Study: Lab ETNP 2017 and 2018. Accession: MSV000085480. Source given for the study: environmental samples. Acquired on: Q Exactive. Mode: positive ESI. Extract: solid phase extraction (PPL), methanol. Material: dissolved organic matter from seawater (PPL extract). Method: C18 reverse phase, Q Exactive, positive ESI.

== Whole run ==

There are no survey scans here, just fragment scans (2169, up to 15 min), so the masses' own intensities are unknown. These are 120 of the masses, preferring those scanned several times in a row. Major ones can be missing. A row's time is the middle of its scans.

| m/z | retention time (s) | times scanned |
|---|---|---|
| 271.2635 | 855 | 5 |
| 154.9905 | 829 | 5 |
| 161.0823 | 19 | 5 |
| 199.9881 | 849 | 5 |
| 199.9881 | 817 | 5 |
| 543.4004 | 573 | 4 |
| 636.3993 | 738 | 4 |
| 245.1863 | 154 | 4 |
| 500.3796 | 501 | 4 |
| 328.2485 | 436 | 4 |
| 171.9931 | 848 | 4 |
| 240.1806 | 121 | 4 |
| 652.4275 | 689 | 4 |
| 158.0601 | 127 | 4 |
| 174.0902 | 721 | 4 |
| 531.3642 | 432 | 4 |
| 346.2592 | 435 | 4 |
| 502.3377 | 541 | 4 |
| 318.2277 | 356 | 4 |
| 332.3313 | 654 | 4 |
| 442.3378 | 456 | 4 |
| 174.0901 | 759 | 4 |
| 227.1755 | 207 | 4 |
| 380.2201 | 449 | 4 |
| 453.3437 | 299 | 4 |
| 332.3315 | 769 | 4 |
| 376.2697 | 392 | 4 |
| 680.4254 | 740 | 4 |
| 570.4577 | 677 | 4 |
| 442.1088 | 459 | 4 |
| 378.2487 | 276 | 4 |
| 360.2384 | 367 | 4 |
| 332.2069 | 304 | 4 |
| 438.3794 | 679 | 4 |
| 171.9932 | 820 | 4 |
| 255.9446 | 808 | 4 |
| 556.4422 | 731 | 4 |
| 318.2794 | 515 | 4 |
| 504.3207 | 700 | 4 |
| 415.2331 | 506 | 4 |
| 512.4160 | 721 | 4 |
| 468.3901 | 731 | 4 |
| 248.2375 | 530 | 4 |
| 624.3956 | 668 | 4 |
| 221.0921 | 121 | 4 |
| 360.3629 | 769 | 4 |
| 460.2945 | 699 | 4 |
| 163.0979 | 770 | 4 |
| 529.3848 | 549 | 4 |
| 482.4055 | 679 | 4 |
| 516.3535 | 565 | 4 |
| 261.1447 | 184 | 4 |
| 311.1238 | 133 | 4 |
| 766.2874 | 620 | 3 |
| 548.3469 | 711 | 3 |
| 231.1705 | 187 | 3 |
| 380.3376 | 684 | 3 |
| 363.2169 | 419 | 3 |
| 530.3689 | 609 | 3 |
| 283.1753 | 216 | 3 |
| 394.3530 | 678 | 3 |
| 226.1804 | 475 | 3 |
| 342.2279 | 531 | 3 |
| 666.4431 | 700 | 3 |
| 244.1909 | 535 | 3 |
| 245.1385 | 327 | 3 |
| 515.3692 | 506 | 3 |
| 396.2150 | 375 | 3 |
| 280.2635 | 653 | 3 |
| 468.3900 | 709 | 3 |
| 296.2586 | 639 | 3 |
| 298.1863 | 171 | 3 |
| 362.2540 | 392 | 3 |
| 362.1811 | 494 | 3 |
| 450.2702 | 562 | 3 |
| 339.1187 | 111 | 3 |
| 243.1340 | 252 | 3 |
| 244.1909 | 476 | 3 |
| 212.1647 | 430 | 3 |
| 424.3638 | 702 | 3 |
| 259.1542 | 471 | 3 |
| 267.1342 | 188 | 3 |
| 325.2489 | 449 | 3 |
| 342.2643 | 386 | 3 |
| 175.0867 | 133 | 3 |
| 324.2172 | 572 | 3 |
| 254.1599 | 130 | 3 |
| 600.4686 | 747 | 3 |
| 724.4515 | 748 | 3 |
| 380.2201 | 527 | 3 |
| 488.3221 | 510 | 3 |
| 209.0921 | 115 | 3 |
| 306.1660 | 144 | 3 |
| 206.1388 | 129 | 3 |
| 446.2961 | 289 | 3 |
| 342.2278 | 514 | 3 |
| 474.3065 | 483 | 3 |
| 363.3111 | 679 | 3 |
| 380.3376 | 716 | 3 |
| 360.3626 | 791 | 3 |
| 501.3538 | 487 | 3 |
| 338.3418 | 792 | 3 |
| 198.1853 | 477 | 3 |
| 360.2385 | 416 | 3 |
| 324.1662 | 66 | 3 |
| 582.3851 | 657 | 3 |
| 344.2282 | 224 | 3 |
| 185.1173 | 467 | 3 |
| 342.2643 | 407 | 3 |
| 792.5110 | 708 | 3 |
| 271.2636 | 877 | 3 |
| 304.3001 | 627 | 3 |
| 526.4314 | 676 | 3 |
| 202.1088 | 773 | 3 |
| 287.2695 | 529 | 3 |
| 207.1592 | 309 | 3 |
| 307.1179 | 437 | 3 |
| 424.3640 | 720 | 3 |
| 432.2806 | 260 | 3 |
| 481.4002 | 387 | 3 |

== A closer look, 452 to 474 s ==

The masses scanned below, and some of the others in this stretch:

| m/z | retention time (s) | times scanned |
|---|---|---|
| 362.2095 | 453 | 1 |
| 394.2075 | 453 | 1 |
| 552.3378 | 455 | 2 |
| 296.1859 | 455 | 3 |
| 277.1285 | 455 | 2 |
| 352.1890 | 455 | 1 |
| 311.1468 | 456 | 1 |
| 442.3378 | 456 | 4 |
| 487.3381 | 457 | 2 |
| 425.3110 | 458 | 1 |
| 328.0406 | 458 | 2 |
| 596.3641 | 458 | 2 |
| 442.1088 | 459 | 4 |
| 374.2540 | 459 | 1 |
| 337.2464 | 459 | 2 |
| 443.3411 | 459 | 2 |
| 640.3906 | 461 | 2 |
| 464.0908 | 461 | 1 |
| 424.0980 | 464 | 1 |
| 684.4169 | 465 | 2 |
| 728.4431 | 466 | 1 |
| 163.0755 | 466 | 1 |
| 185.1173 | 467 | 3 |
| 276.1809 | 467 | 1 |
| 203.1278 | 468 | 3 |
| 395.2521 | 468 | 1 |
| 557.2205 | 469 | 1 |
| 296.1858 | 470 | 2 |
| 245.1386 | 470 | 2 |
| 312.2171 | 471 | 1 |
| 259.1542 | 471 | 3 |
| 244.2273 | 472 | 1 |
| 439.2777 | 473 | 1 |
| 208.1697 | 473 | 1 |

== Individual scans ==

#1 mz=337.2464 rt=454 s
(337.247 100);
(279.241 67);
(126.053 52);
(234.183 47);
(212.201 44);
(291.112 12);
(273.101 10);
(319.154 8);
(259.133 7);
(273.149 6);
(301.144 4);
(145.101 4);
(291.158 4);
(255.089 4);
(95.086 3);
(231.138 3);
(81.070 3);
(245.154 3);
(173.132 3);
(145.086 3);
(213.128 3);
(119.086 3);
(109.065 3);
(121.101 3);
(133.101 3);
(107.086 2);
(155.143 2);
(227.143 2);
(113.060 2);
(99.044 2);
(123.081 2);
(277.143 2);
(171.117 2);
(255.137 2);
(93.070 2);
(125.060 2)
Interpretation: Tentative composition C17H34N2NaO3+.
Ranked candidates for C17H34N2O3 [M+Na]+:
2-[3-(decanoylamino)propyl-dimethylazaniumyl]acetate, CCCCCCCCCC(=O)NCCC[N+](C)(C)CC(=O)[O-], p=0.17
CCCCCCCCCCC(=O)NCCN(CC)CC(=O)O (in silico), p=0.05
other, p=0.78
Peaks:
81.070: C6H9+
95.086: C7H11+
119.086: C9H11+
126.053: C4H9NNaO2+
145.086: C7H13O3+
145.101: C11H13+
173.132: C13H17+
212.201: C13H26NO+
234.183: C13H25NNaO+
279.241: C15H32N2NaO+
337.247: C17H34N2NaO3+ (precursor)

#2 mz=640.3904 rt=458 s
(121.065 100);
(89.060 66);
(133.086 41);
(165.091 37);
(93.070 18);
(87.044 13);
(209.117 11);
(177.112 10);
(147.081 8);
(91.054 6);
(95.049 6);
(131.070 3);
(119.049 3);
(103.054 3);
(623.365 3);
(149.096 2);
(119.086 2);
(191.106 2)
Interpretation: [M+NH4]+ of C30H54O13, probably OCCOCCOCCOCCOCCOCCOCCOCCOCCOCCOCCOCCOc1ccccc1.
Ranked candidates for C30H54O13 [M+NH4]+:
OCCOCCOCCOCCOCCOCCOCCOCCOCCOCCOCCOCCOc1ccccc1, p=0.75
other, p=0.25
Peaks:
87.044: C4H7O2+
89.060: C4H9O2+ from *CCOCCO
91.054: C7H7+
93.070: C7H9+
95.049: C6H7O+ from *Oc1ccccc1
121.065: C8H9O+ from *CCOc1ccccc1
133.086: C6H13O3+ from *CCOCCOCCO
147.081: C10H11O+
165.091: C10H13O2+ from *CCOCCOc1ccccc1
177.112: C8H17O4+ from *CCOCCOCCOCCO
209.117: C12H17O3+ from *CCOCCOCCOc1ccccc1

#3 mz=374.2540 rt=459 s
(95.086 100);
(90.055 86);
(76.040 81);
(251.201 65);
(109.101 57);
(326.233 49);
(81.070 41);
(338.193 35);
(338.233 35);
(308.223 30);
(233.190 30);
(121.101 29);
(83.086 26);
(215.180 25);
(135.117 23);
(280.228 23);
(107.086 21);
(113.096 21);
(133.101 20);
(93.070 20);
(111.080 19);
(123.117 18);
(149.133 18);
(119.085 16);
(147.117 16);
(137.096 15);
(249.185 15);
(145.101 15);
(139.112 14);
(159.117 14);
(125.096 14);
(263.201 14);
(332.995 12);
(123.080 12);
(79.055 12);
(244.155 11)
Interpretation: Likely formula C19H35NO6 ([M+H]+, ion C19H36NO6+).
Peaks:
76.040: C2H6NO2+
79.055: C6H7+
81.070: C6H9+
83.086: C6H11+
90.055: C3H8NO2+
93.070: C7H9+
95.086: C7H11+
107.086: C8H11+
109.101: C8H13+
111.080: C7H11O+
113.096: C7H13O+
119.085: C9H11+
121.101: C9H13+
123.080: C8H11O+
123.117: C9H15+
125.096: C8H13O+
133.101: C10H13+
135.117: C10H15+
137.096: C9H13O+
139.112: C9H15O+
145.101: C11H13+
147.117: C11H15+
149.133: C11H17+
159.117: C12H15+
215.180: C16H23+
233.190: C16H25O+
244.155: C12H22NO4+
249.185: C16H25O2+
251.201: C16H27O2+
263.201: C17H27O2+
280.228: C17H30NO2+
308.223: C18H30NO3+
326.233: C18H32NO4+
338.233: C19H32NO4+

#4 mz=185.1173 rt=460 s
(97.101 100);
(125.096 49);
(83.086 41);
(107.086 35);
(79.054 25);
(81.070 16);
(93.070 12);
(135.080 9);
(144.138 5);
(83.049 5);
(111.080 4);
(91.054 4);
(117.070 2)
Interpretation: The ion is C10H17O3+.
Peaks:
79.054: C6H7+
81.070: C6H9+
83.049: C5H7O+
83.086: C6H11+
93.070: C7H9+
97.101: C7H13+
107.086: C8H11+
125.096: C8H13O+
135.080: C9H11O+

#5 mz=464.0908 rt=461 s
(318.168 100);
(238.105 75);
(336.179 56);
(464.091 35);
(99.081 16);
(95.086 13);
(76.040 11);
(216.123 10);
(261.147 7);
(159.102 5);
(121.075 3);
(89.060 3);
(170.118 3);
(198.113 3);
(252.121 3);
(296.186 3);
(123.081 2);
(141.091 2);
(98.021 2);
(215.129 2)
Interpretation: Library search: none. Formula: undetermined. Fragments with one fitting formula: 99.081 C6H11O+, 95.086 C7H11+, 76.040 C2H6NO2+.

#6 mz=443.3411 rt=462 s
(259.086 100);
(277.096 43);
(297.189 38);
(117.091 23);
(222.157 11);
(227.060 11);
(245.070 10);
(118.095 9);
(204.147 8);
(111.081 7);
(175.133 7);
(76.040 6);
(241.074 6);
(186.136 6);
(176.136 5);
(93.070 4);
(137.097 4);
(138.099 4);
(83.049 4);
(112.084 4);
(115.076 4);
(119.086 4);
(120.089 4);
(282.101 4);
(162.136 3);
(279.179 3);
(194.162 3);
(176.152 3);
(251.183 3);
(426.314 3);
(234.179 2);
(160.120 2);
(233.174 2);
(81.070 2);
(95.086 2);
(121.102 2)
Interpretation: Tentative composition C21H48NO8+. The selected precursor is its M+1 isotope peak.

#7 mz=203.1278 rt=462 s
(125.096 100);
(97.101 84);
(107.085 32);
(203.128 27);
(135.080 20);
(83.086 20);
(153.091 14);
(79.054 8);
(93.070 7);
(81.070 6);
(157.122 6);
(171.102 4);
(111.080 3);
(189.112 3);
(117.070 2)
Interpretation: Tentatively COC(=O)CCCCCCCC(=O)O or a related isomer (C10H18O4, [M+H]+).
Ranked candidates for C10H18O4 [M+H]+:
COC(=O)CCCCCCCC(=O)O, p=0.39
Sebacic acid, O=C(O)CCCCCCCCC(=O)O, p=0.09
other, p=0.52
Peaks:
79.054: C6H7+
81.070: C6H9+
83.086: C6H11+
93.070: C7H9+
97.101: C7H13+
107.085: C8H11+
125.096: C8H13O+
135.080: C9H11O+
153.091: C9H13O2+
157.122: C9H17O2+
203.128: C10H19O4+ (precursor)

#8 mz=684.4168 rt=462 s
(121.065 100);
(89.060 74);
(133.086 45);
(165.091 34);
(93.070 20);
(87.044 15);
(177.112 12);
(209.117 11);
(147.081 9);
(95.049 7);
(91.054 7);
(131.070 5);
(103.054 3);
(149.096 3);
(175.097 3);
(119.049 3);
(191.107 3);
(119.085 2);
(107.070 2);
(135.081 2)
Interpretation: Tentatively OCCOCCOCCOCCOCCOCCOCCOCCOCCOCCOCCOCCOCCOc1ccccc1 (C32H58O14, [M+NH4]+). Likely class: Phenol ethers.
Ranked candidates for C32H58O14 [M+NH4]+:
OCCOCCOCCOCCOCCOCCOCCOCCOCCOCCOCCOCCOCCOc1ccccc1, p=0.61
other, p=0.39
Peaks:
87.044: C4H7O2+
89.060: C4H9O2+
91.054: C7H7+
93.070: C7H9+
95.049: C6H7O+
121.065: C8H9O+
131.070: C6H11O3+
133.086: C6H13O3+
147.081: C10H11O+
165.091: C10H13O2+
177.112: C8H17O4+
209.117: C12H17O3+

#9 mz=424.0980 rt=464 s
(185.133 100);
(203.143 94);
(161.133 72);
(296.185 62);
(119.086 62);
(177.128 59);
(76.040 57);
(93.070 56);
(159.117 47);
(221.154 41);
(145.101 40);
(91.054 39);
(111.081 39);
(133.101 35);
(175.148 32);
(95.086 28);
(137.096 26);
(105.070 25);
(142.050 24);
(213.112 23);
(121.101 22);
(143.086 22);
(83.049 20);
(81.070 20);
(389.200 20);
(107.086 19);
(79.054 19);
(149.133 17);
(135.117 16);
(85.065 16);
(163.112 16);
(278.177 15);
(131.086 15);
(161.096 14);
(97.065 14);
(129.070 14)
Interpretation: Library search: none. Formula: undetermined. Fragments with one fitting formula: 163.112 C11H15O+, 161.133 C12H17+, 159.117 C12H15+, 149.133 C11H17+, 145.101 C11H13+, 143.086 C11H11+, 142.050 C6H8NO3+, 137.096 C9H13O+, 135.117 C10H15+, 133.101 C10H13+, 131.086 C10H11+, 129.070 C10H9+, 121.101 C9H13+, 119.086 C9H11+, 111.081 C7H11O+, 107.086 C8H11+, 105.070 C8H9+, 97.065 C6H9O+, 95.086 C7H11+, 93.070 C7H9+, 91.054 C7H7+, 85.065 C5H9O+, 83.049 C5H7O+, 81.070 C6H9+, 79.054 C6H7+, 76.040 C2H6NO2+.

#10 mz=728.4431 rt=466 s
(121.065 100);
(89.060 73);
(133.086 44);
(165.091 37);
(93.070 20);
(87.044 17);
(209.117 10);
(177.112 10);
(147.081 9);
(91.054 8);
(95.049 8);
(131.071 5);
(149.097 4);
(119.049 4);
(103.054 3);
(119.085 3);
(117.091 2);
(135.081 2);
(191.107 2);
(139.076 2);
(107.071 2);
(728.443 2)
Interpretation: Tentatively OCCOCCOCCOCCOCCOCCOCCOCCOCCOCCOCCOCCOCCOCCOc1ccccc1 (C34H62O15, [M+NH4]+).
Ranked candidates for C34H62O15 [M+NH4]+:
OCCOCCOCCOCCOCCOCCOCCOCCOCCOCCOCCOCCOCCOCCOc1ccccc1, p=0.64
other, p=0.36
Peaks:
87.044: C4H7O2+
89.060: C4H9O2+
91.054: C7H7+
93.070: C7H9+
95.049: C6H7O+
121.065: C8H9O+
131.071: C6H11O3+
133.086: C6H13O3+
147.081: C10H11O+
165.091: C10H13O2+
177.112: C8H17O4+
209.117: C12H17O3+
728.443: C34H66NO15+ (precursor)

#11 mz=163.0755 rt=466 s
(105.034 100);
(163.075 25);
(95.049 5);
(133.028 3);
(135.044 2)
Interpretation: Likely formula C10H10O2 ([M+H]+, ion C10H11O2+).
Peaks:
95.049: C6H7O+
105.034: C7H5O+
163.075: C10H11O2+ (precursor)

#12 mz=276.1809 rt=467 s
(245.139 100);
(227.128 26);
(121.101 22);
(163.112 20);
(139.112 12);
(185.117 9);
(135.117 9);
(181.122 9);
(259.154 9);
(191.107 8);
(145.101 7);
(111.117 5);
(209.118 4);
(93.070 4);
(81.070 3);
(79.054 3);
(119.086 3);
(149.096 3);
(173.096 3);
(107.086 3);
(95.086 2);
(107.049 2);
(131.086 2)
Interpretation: The ion is C13H26NO5+.
Peaks:
111.117: C8H15+
121.101: C9H13+
135.117: C10H15+
139.112: C9H15O+
145.101: C11H13+
163.112: C11H15O+
181.122: C11H17O2+
185.117: C10H17O3+
191.107: C12H15O2+
227.128: C12H19O4+
245.139: C12H21O5+
259.154: C13H23O5+

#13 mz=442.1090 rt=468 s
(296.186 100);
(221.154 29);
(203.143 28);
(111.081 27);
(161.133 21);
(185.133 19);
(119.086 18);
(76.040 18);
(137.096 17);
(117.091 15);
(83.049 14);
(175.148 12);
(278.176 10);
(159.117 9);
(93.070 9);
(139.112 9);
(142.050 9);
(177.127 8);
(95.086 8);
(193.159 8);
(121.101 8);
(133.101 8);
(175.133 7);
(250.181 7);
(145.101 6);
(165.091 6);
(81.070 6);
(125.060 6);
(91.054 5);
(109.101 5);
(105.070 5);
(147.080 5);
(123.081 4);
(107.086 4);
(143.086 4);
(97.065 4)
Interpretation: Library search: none. Formula: undetermined. Fragments with one fitting formula: 165.091 C10H13O2+, 161.133 C12H17+, 159.117 C12H15+, 145.101 C11H13+, 142.050 C6H8NO3+, 139.112 C9H15O+, 137.096 C9H13O+, 133.101 C10H13+, 125.060 C7H9O2+, 121.101 C9H13+, 119.086 C9H11+, 117.091 C6H13O2+, 111.081 C7H11O+, 95.086 C7H11+, 93.070 C7H9+, 91.054 C7H7+, 83.049 C5H7O+, 81.070 C6H9+, 76.040 C2H6NO2+.

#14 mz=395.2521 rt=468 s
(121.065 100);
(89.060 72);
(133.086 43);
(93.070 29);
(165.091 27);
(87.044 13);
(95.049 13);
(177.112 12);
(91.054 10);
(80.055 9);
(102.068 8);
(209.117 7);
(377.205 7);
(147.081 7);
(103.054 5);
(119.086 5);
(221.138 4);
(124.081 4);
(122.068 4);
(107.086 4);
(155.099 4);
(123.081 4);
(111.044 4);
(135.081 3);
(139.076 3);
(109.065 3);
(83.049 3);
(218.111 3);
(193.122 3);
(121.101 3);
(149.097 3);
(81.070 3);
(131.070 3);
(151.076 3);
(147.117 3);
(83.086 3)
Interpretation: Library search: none. Formula: undetermined. Fragments with one fitting formula: 165.091 C10H13O2+, 133.086 C6H13O3+, 121.065 C8H9O+, 95.049 C6H7O+, 93.070 C7H9+, 91.054 C7H7+, 89.060 C4H9O2+, 87.044 C4H7O2+.

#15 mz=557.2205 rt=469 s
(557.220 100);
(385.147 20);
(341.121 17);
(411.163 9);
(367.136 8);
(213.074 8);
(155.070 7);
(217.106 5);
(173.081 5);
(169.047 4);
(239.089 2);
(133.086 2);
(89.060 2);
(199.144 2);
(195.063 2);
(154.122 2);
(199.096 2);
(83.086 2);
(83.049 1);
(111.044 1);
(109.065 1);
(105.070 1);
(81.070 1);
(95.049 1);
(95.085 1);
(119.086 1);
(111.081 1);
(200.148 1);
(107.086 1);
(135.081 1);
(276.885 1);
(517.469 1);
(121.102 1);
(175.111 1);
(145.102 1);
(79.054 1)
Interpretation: Likely formula C24H38O13 ([M+Na]+, ion C24H38NaO13+).
Ranked candidates for C24H38O13 [M+Na]+:
O=C(O)CCCCC(=O)OCCOC(=O)CCCCC(=O)OCCOC(=O)CCCCC(=O)OCCO (in silico), p=0.17
other, p=0.83
Peaks:
79.054: C6H7+
81.070: C6H9+
83.049: C5H7O+
83.086: C6H11+
89.060: C4H9O2+
95.049: C6H7O+
95.085: C7H11+
105.070: C8H9+
107.086: C8H11+
109.065: C7H9O+
111.044: C6H7O2+
111.081: C7H11O+
119.086: C9H11+
121.102: C9H13+
133.086: C6H13O3+
135.081: C9H11O+
145.102: C11H13+
155.070: C8H11O3+
169.047: C6H10NaO4+
173.081: C8H13O4+
175.111: C12H15O+
195.063: C8H12NaO4+
199.096: C10H15O4+
213.074: C8H14NaO5+
217.106: C10H17O5+
239.089: C10H16NaO5+
341.121: C14H22NaO8+
367.136: C16H24NaO8+
385.147: C16H26NaO9+
411.163: C18H28NaO9+
557.220: C24H38NaO13+ (precursor)

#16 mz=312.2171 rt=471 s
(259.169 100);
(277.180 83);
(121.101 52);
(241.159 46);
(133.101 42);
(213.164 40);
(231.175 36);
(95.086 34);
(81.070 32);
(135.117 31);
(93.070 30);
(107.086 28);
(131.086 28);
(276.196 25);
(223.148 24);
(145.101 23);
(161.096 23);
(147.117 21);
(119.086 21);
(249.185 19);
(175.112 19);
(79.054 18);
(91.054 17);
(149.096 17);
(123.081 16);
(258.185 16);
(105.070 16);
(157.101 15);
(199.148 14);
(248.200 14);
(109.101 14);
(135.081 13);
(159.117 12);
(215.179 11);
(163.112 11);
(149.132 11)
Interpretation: The ion is C17H30NO4+.
Peaks:
79.054: C6H7+
81.070: C6H9+
91.054: C7H7+
93.070: C7H9+
95.086: C7H11+
105.070: C8H9+
107.086: C8H11+
109.101: C8H13+
119.086: C9H11+
121.101: C9H13+
123.081: C8H11O+
131.086: C10H11+
133.101: C10H13+
135.081: C9H11O+
135.117: C10H15+
145.101: C11H13+
147.117: C11H15+
149.096: C10H13O+
149.132: C11H17+
157.101: C12H13+
159.117: C12H15+
161.096: C11H13O+
163.112: C11H15O+
199.148: C15H19+
213.164: C16H21+
215.179: C16H23+
223.148: C17H19+
231.175: C16H23O+
241.159: C17H21O+
248.200: C16H26NO+
249.185: C16H25O2+
258.185: C17H24NO+
259.169: C17H23O2+
276.196: C17H26NO2+
277.180: C17H25O3+

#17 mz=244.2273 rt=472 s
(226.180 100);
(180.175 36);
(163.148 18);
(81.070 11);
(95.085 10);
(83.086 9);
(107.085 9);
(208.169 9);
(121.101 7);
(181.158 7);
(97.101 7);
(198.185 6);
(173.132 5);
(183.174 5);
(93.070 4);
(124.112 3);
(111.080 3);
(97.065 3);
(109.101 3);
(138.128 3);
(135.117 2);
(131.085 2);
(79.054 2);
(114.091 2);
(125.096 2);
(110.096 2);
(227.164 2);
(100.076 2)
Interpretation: Likely formula C14H29NO2 ([M+H]+, ion C14H30NO2+). Much of the strong signal is not assigned to this ion.

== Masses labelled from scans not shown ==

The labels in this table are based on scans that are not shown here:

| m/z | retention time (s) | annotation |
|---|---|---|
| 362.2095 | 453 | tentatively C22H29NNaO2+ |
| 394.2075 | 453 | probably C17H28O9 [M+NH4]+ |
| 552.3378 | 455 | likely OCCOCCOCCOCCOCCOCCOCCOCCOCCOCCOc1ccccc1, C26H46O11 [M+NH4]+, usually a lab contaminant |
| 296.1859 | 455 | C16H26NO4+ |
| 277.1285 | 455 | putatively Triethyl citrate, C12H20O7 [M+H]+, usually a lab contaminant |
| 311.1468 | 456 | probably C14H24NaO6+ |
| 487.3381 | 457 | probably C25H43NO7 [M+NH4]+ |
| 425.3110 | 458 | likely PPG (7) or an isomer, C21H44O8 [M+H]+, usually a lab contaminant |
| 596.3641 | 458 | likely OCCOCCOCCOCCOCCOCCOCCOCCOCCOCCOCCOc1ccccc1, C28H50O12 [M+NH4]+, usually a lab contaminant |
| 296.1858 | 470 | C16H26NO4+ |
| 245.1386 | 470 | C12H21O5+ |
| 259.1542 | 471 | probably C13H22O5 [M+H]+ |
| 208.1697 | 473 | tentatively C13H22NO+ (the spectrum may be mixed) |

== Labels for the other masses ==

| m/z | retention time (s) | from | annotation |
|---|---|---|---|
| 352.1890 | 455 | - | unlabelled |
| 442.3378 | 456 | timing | probably [M+NH4]+ of the molecule that gives 425.3110 (likely PPG (7) or an isomer), usually a lab contaminant |
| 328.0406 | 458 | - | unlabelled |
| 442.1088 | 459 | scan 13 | unlabelled |
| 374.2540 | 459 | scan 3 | probably C19H35NO6 [M+H]+ |
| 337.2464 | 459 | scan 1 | tentatively C17H34N2NaO3+ |
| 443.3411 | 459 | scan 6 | perhaps an isotope peak of C21H48NO8+ |
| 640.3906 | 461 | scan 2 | likely OCCOCCOCCOCCOCCOCCOCCOCCOCCOCCOCCOCCOc1ccccc1, C30H54O13 [M+NH4]+, usually a lab contaminant |
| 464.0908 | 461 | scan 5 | unlabelled |
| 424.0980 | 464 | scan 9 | unlabelled |
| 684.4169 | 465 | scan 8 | tentatively OCCOCCOCCOCCOCCOCCOCCOCCOCCOCCOCCOCCOCCOc1ccccc1, C32H58O14 [M+NH4]+, usually a lab contaminant |
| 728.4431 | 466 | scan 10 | tentatively OCCOCCOCCOCCOCCOCCOCCOCCOCCOCCOCCOCCOCCOCCOc1ccccc1, C34H62O15 [M+NH4]+, usually a lab contaminant |
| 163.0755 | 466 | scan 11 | probably C10H10O2 [M+H]+ |
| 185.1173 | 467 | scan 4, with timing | probably [M+H-H2O]+ of the molecule that gives 203.1278 (tentatively COC(=O)CCCCCCCC(=O)O or an isomer) |
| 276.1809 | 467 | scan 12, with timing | probably [M+NH4]+ of the molecule that gives 259.1542 (C13H22O5) |
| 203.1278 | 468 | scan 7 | tentatively COC(=O)CCCCCCCC(=O)O or an isomer, C10H18O4 [M+H]+ |
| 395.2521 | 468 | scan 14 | unlabelled |
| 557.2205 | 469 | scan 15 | probably C24H38O13 [M+Na]+ |
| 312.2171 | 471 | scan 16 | C17H30NO4+ |
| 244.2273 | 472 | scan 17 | probably C14H29NO2 [M+H]+ (the spectrum may be mixed) |
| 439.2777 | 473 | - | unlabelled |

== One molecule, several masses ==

- At 458 s, 2 masses probably come from one molecule, likely PPG (7) or an isomer (C21H44O8), usually a lab contaminant: 425.3110 [M+H]+ and 442.3378 [M+NH4]+.
- At 468 s, 2 masses probably come from one molecule, tentatively COC(=O)CCCCCCCC(=O)O or an isomer (C10H18O4): 203.1278 [M+H]+ and 185.1173 [M+H-H2O]+.
- At 471 s, 2 masses probably come from one molecule, C13H22O5: 259.1542 [M+H]+ and 276.1809 [M+NH4]+.